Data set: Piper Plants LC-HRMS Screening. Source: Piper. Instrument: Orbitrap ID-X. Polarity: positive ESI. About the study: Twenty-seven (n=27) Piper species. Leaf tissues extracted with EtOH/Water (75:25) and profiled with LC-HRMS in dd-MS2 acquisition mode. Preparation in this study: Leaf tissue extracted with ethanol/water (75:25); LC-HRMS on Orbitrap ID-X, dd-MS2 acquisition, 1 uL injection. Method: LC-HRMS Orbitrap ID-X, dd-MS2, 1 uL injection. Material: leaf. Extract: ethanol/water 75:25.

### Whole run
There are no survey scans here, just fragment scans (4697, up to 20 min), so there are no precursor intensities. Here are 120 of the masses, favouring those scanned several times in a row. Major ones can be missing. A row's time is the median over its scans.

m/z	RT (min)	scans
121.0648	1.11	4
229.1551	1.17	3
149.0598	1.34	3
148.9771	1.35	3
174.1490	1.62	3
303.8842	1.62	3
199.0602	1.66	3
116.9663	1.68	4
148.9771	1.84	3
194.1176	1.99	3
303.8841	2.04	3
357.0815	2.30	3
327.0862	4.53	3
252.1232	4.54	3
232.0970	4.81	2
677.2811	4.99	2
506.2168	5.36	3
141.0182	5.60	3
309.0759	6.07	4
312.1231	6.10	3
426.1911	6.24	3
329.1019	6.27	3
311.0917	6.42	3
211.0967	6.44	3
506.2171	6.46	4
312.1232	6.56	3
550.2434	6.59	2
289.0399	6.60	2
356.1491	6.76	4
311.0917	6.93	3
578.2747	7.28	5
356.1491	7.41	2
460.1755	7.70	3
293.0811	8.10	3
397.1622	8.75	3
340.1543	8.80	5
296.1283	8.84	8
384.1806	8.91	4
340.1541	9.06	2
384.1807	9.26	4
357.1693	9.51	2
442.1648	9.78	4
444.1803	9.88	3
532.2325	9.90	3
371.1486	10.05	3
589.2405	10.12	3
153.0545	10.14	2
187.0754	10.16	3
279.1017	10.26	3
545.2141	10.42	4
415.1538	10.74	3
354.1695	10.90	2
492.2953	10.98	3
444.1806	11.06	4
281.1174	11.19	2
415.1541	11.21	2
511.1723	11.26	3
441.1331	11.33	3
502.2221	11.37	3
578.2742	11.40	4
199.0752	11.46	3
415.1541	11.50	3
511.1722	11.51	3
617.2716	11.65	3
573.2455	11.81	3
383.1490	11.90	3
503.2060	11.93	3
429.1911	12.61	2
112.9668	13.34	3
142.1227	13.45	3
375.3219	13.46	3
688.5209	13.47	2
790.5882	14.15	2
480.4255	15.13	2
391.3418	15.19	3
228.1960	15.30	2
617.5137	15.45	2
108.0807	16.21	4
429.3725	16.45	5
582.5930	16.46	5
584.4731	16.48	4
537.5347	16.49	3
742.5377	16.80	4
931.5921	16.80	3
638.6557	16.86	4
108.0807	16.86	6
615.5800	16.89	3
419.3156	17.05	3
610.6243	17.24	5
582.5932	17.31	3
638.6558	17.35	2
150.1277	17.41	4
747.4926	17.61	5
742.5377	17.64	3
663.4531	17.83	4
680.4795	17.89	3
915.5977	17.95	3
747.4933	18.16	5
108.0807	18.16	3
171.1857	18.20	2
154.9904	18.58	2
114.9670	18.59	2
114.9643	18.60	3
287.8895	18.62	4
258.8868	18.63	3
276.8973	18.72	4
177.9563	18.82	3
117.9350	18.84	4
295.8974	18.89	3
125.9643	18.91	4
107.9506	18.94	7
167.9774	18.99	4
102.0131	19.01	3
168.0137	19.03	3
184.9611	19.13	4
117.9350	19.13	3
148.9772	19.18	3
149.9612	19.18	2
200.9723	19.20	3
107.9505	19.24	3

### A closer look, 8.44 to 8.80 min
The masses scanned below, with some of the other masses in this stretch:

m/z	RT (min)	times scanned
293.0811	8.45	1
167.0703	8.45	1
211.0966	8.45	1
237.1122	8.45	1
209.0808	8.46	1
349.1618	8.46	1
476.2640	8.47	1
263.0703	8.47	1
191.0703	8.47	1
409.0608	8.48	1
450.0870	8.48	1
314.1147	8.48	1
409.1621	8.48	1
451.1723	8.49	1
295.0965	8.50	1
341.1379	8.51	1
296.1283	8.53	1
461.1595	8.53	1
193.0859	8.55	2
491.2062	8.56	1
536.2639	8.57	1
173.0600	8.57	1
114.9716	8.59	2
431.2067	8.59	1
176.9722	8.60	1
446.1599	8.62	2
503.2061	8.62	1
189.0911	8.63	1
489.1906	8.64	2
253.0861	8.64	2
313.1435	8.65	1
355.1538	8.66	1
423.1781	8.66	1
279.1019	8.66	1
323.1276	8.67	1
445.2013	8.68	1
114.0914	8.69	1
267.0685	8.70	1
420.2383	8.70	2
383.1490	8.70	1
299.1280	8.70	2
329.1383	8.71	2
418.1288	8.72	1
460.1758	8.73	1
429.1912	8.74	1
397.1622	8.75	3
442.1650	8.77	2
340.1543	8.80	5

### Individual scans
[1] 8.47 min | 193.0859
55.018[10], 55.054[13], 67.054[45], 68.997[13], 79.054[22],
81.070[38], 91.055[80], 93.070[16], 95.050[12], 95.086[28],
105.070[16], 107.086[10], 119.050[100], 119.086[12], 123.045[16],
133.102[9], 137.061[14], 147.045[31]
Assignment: The ion is C11H13O3+.
Fragment ions: 123.045 C7H7O2+ (loss of C4H6O); 119.086 C9H11+ (loss of C2H2O3); 119.050 C8H7O+ (loss of C3H6O2); 107.086 C8H11+ (loss of C3H2O3); 105.070 C8H9+ (loss of C3H4O3); 95.086 C7H11+ (loss of C4H2O3); 95.050 C6H7O+ (loss of C5H6O2); 93.070 C7H9+; 91.055 C7H7+; 81.070 C6H9+; 79.054 C6H7+; 68.997 C3HO2+; 67.054 C5H7+; 55.054 C4H7+; 55.018 C3H3O+

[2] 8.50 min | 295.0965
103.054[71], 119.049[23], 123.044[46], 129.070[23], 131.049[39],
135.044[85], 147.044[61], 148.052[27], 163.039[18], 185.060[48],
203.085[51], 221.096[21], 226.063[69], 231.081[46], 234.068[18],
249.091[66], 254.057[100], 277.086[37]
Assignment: The ion is C18H15O4+.
Fragment ions: 277.086 C18H13O3+ (loss of H2O); 254.057 C15H10O4+•; 249.091 C17H13O2+ (loss of CH2O2); 234.068 C16H10O2+•; 231.081 C17H11O+ (loss of CH2O2 + H2O); 226.063 C14H10O3+•; 221.096 C16H13O+ (loss of C2H2O3); 203.085 C16H11+ (loss of C2H4O4); 185.060 C12H9O2+; 163.039 C9H7O3+; 148.052 C9H8O2+•; 147.044 C9H7O2+; 135.044 C8H7O2+; 131.049 C9H7O+; 129.070 C10H9+; 123.044 C7H7O2+; 119.049 C8H7O+; 103.054 C8H7+

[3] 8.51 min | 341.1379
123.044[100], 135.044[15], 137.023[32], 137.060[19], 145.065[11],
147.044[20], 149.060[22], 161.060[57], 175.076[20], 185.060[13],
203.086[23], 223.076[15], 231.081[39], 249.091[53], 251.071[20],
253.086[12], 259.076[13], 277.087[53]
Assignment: The ion is C20H21O5+.
Fragment ions: 259.076 C18H11O2+; 253.086 C16H13O3+ (loss of C4H8O2); 251.071 C16H11O3+ (loss of C4H10O2); 249.091 C17H13O2+ (loss of C3H8O3); 231.081 C17H11O+; 223.076 C15H11O2+; 203.086 C16H11+; 185.060 C12H9O2+; 175.076 C11H11O2+; 161.060 C10H9O2+; 149.060 C9H9O2+; 147.044 C9H7O2+; 145.065 C10H9O+; 137.060 C8H9O2+; 137.023 C7H5O3+; 135.044 C8H7O2+; 123.044 C7H7O2+

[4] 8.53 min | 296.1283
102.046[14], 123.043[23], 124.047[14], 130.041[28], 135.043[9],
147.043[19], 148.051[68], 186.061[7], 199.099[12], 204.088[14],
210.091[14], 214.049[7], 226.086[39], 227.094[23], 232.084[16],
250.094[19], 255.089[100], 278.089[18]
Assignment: The ion is C18H18NO3+.
Fragment ions: 255.089 C15H13NO3+•; 227.094 C14H13NO2+•; 226.086 C14H12NO2+ (loss of C4H6O); 214.049 C12H8NO3+ (loss of C6H10); 210.091 C14H12NO+ (loss of C4H6O2); 199.099 C13H13NO+•; 148.051 C9H8O2+•; 147.043 C9H7O2+; 135.043 C8H7O2+; 130.041 C9H6O+•; 123.043 C7H7O2+; 102.046 C8H6+•

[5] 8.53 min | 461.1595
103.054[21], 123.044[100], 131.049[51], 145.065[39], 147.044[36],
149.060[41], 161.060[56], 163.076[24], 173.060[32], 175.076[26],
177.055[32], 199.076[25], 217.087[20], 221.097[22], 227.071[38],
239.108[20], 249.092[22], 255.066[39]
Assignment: Ion C27H25O7+, likely [M+H]+ of C27H24O7; structure open.
Fragment ions: 227.071 C14H11O3+; 199.076 C13H11O2+; 177.055 C10H9O3+; 175.076 C11H11O2+; 173.060 C11H9O2+; 163.076 C10H11O2+; 161.060 C10H9O2+; 149.060 C9H9O2+; 147.044 C9H7O2+; 145.065 C10H9O+; 131.049 C9H7O+; 123.044 C7H7O2+; 103.054 C8H7+

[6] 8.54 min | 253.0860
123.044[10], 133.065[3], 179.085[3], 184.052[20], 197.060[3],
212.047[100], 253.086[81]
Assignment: The ion is C16H13O3+. May be an in-source fragment.
Fragment ions: 253.086 C16H13O3+ (precursor); 212.047 C13H8O3+•; 184.052 C12H8O2+•; 123.044 C7H7O2+

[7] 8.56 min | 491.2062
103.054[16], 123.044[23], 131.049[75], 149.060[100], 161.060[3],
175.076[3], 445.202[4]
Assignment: Small ions: 123.044 C7H7O2+, 103.054 C8H7+.

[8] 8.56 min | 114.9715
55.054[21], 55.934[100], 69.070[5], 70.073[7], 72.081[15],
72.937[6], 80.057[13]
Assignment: Reads as iron adduct ion (FeC2H5NO+). This scan alone may not settle the call.

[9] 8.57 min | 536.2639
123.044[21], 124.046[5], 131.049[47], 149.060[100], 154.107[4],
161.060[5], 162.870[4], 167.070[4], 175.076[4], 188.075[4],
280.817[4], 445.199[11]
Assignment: Losses from the precursor: C3H9NO2 to 445.199. Small ions: 123.044 C7H7O2+.

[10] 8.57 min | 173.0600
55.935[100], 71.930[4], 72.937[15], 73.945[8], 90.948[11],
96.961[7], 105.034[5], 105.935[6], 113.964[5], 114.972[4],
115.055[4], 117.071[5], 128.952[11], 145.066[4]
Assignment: Best ion formula, uncertain: C11H9O2+. The call may need more than this one scan. Much of the strong signal is not assigned to this ion.

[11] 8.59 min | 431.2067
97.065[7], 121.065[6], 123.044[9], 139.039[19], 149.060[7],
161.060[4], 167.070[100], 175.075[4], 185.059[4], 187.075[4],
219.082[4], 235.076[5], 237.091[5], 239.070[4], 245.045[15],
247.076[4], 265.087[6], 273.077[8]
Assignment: Ion C24H31O7+, likely [M+H]+ of C24H30O7; structure open.
Fragment ions: 245.045 C13H9O5+; 237.091 C16H13O2+; 187.075 C12H11O2+; 185.059 C12H9O2+; 175.075 C11H11O2+; 167.070 C9H11O3+; 149.060 C9H9O2+; 139.039 C7H7O3+; 123.044 C7H7O2+; 121.065 C8H9O+; 97.065 C6H9O+

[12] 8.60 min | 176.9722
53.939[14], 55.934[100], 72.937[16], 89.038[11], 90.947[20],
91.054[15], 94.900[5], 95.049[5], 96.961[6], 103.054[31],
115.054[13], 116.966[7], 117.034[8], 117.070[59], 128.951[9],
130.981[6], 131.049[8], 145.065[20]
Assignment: Reads as inorganic or metal-containing ion. This scan alone may not settle the call.

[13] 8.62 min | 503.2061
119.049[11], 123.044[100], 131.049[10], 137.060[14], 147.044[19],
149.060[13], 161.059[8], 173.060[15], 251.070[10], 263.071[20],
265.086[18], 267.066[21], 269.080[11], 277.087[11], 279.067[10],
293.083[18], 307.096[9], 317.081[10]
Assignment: Best ion formula, uncertain: C30H31O7+.
Fragment ions: 317.081 C20H13O4+; 307.096 C19H15O4+; 269.080 C16H13O4+; 267.066 C16H11O4+; 265.086 C17H13O3+; 251.070 C16H11O3+; 173.060 C11H9O2+; 161.059 C10H9O2+; 149.060 C9H9O2+; 147.044 C9H7O2+; 137.060 C8H9O2+; 131.049 C9H7O+; 123.044 C7H7O2+; 119.049 C8H7O+

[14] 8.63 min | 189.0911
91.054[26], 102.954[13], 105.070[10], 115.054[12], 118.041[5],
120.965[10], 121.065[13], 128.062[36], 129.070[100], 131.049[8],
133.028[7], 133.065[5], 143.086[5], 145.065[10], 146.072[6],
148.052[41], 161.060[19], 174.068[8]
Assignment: The ion is C12H13O2+.
Fragment ions: 161.060 C10H9O2+ (loss of C2H4); 148.052 C9H8O2+•; 145.065 C10H9O+ (loss of C2H4O); 143.086 C11H11+ (loss of CH2O2); 133.065 C9H9O+ (loss of C3H4O); 133.028 C8H5O2+ (loss of C4H8); 131.049 C9H7O+ (loss of C3H6O); 129.070 C10H9+ (loss of C2H4O2); 128.062 C10H8+•; 121.065 C8H9O+ (loss of C4H4O); 115.054 C9H7+ (loss of C3H6O2); 105.070 C8H9+ (loss of C4H4O2); 91.054 C7H7+ (loss of C5H6O2)

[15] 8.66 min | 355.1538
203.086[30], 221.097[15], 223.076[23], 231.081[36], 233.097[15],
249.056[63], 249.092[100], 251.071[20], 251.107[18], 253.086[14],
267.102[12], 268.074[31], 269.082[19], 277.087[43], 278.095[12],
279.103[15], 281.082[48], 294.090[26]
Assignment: Best ion formula, uncertain: C21H23O5+. This scan alone may not settle the call.

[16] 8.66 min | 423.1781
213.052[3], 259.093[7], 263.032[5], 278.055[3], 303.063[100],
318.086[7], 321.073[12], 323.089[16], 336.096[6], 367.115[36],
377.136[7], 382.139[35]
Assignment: Best ion formula, uncertain: C23H28NaO6+. This ion alone may not settle the call. Much of the strong signal is not assigned to this ion.

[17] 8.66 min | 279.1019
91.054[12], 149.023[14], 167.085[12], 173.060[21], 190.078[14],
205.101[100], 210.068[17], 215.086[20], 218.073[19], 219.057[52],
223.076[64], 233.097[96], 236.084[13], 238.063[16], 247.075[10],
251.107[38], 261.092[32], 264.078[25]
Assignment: Ion C18H15O3+, likely [M+H]+ of C18H14O3; structure open.
Fragment ions: 264.078 C17H12O3+•; 247.075 C17H11O2+ (loss of CH4O); 223.076 C15H11O2+ (loss of C3H4O); 218.073 C16H10O+•; 205.101 C16H13+ (loss of C2H2O3); 190.078 C15H10+•; 173.060 C11H9O2+; 167.085 C13H11+; 149.023 C8H5O3+; 91.054 C7H7+
Structure candidates for C18H14O3 [M+H]+, most likely first: Dihydrotanshinone i, Cc1cccc2c3c(ccc12)C1=C(C(=O)C3=O)C(C)CO1: 0.11; not listed: 0.89

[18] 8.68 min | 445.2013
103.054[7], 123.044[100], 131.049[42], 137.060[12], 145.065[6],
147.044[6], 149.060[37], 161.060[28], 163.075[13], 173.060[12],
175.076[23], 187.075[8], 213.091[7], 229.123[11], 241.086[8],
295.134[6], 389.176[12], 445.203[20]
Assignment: Small ions: 137.060 C8H9O2+, 123.044 C7H7O2+, 103.054 C8H7+.

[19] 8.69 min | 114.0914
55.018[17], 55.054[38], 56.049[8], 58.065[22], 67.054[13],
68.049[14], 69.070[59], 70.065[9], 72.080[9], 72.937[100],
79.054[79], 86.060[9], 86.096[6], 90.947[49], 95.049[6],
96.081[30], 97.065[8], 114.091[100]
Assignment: Ion C6H12NO+, likely [M+H]+ of C6H11NO; structure open.
Fragment ions: 114.091 C6H12NO+ (precursor); 97.065 C6H9O+ (loss of NH3); 96.081 C6H10N+ (loss of H2O); 86.096 C5H12N+ (loss of CO); 86.060 C4H8NO+ (loss of C2H4); 79.054 C6H7+ (loss of H2O + NH3); 72.080 C4H10N+ (loss of C2H2O); 70.065 C4H8N+ (loss of C2H4O); 69.070 C5H9+ (loss of CH3NO); 68.049 C4H6N+ (loss of C2H6O); 67.054 C5H7+ (loss of CH5NO); 58.065 C3H8N+ (loss of C3H4O); 56.049 C3H6N+ (loss of C3H6O); 55.054 C4H7+ (loss of C2H5NO); 55.018 C3H3O+ (loss of C3H9N)
Structure candidates, most likely first: Caprolactam, OC1=NCCCCC1 as [M+H]+: 0.12; Aminocaproic acid, NCCCCCC(=O)O as [M+H-H2O]+: 0.04; Leucine, CC(C)CC(N)C(=O)O as [M+H-H2O]+: 0.04; 3-iminohexan-2-one, CCCC(=N)C(C)=O as [M+H]+: 0.03; not listed: 0.77

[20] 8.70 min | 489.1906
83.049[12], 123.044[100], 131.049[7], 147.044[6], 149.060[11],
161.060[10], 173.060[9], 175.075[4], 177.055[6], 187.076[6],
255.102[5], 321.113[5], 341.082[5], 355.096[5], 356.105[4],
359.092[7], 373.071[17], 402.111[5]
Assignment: Best ion formula, uncertain: C29H29O7+.
Fragment ions: 355.096 C23H15O4+; 187.076 C12H11O2+; 177.055 C10H9O3+; 175.075 C11H11O2+; 173.060 C11H9O2+; 161.060 C10H9O2+; 149.060 C9H9O2+; 147.044 C9H7O2+; 131.049 C9H7O+; 123.044 C7H7O2+; 83.049 C5H7O+

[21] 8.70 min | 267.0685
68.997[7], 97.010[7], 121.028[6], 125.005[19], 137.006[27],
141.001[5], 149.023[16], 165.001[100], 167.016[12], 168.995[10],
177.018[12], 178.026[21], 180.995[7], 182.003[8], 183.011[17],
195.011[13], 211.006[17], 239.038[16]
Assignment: Ion C13H15O4S+, likely [M+H]+ of C13H14O4S; structure open.
Fragment ions: 211.006 C9H7O4S+ (loss of C4H8); 195.011 C9H7O3S+ (loss of C4H8O); 183.011 C8H7O3S+ (loss of C5H8O); 180.995 C8H5O3S+ (loss of C5H10O); 178.026 C9H6O4+•; 177.018 C9H5O4+ (loss of C4H10S); 168.995 C7H5O3S+ (loss of C6H10O); 167.016 C8H7O2S+; 165.001 C8H5O2S+; 149.023 C8H5O3+; 141.001 C6H5O2S+; 137.006 C7H5OS+; 125.005 C6H5OS+; 121.028 C7H5O2+; 97.010 C5H5S+; 68.997 C3HO2+

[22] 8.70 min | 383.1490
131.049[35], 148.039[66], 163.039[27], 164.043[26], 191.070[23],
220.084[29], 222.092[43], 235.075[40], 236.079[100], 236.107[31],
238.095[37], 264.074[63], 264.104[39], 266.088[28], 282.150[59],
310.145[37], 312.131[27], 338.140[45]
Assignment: Best ion formula, uncertain: C22H23O6+. This scan alone may not settle the call. Much of the strong signal is not assigned to this ion.

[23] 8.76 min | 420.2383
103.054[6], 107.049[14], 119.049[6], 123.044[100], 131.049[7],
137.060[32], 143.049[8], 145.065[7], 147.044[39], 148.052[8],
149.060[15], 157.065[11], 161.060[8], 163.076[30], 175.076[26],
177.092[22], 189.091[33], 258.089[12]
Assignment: Ion C23H34NO6+, likely [M+NH4]+ of C23H30O6; structure open.
Fragment ions: 189.091 C12H13O2+; 177.092 C11H13O2+; 175.076 C11H11O2+; 163.076 C10H11O2+; 161.060 C10H9O2+; 157.065 C11H9O+; 149.060 C9H9O2+; 147.044 C9H7O2+; 145.065 C10H9O+; 143.049 C10H7O+; 137.060 C8H9O2+; 131.049 C9H7O+; 123.044 C7H7O2+; 119.049 C8H7O+; 107.049 C7H7O+; 103.054 C8H7+

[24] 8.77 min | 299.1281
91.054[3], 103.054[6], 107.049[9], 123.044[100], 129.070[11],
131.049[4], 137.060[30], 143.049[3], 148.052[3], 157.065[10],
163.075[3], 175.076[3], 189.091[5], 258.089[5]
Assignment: Ion C18H19O4+, likely [M+H]+ of C18H18O4; structure open.
Fragment ions: 189.091 C12H13O2+; 157.065 C11H9O+; 137.060 C8H9O2+; 131.049 C9H7O+; 129.070 C10H9+; 123.044 C7H7O2+; 107.049 C7H7O+; 103.054 C8H7+
Structure candidates for C18H18O4 [M+H]+, most likely first: C=CCc1cc2c(c(OC)c1)OC(c1ccc(O)c(O)c1)C2 (in silico): 0.11; not listed: 0.89

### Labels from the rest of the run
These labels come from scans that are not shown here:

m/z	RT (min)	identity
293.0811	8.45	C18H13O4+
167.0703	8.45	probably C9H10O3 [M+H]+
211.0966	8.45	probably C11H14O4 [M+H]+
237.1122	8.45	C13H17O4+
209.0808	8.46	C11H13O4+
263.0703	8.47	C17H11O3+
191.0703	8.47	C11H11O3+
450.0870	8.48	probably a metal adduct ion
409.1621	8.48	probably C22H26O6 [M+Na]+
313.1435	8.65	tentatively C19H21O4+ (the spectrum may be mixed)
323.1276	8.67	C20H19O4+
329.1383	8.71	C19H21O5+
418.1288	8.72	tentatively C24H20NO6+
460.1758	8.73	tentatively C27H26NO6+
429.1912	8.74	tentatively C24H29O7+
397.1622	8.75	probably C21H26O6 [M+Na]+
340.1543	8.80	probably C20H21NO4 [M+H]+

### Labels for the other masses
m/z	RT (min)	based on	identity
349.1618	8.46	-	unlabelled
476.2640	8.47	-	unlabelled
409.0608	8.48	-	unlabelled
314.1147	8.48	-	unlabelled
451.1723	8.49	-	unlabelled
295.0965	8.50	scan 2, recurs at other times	C18H15O4+ (perhaps background, or a peak's tail)
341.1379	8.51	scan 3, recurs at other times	C20H21O5+ (perhaps background, or a peak's tail)
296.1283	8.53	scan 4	C18H18NO3+
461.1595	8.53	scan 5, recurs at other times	probably C27H24O7 [M+H]+ (perhaps background, or a peak's tail)
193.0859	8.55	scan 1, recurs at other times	C11H13O3+ (perhaps background, or a peak's tail)
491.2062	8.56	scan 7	unlabelled
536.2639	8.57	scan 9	unlabelled
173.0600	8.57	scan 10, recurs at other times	tentatively C11H9O2+ (the spectrum may be mixed) (perhaps background, or a peak's tail)
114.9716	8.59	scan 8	probably an iron adduct ion
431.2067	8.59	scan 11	probably C24H30O7 [M+H]+
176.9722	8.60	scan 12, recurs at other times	probably an inorganic or metal-containing ion (perhaps background, or a peak's tail)
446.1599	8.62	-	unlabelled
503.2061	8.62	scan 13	tentatively C30H31O7+
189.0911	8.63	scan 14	C12H13O2+
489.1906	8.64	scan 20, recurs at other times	tentatively C29H29O7+ (perhaps background, or a peak's tail)
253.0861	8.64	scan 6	C16H13O3+
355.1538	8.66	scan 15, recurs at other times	tentatively C21H23O5+ (perhaps background, or a peak's tail)
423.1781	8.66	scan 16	tentatively C23H28NaO6+ (the spectrum may be mixed)
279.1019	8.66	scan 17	probably C18H14O3 [M+H]+
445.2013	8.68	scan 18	unlabelled
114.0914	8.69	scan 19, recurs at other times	probably C6H11NO [M+H]+ (perhaps background, or a peak's tail)
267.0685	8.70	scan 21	probably C13H14O4S [M+H]+
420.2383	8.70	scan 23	probably C23H30O6 [M+NH4]+
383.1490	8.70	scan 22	tentatively C22H23O6+ (the spectrum may be mixed)
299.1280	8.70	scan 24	probably C18H18O4 [M+H]+
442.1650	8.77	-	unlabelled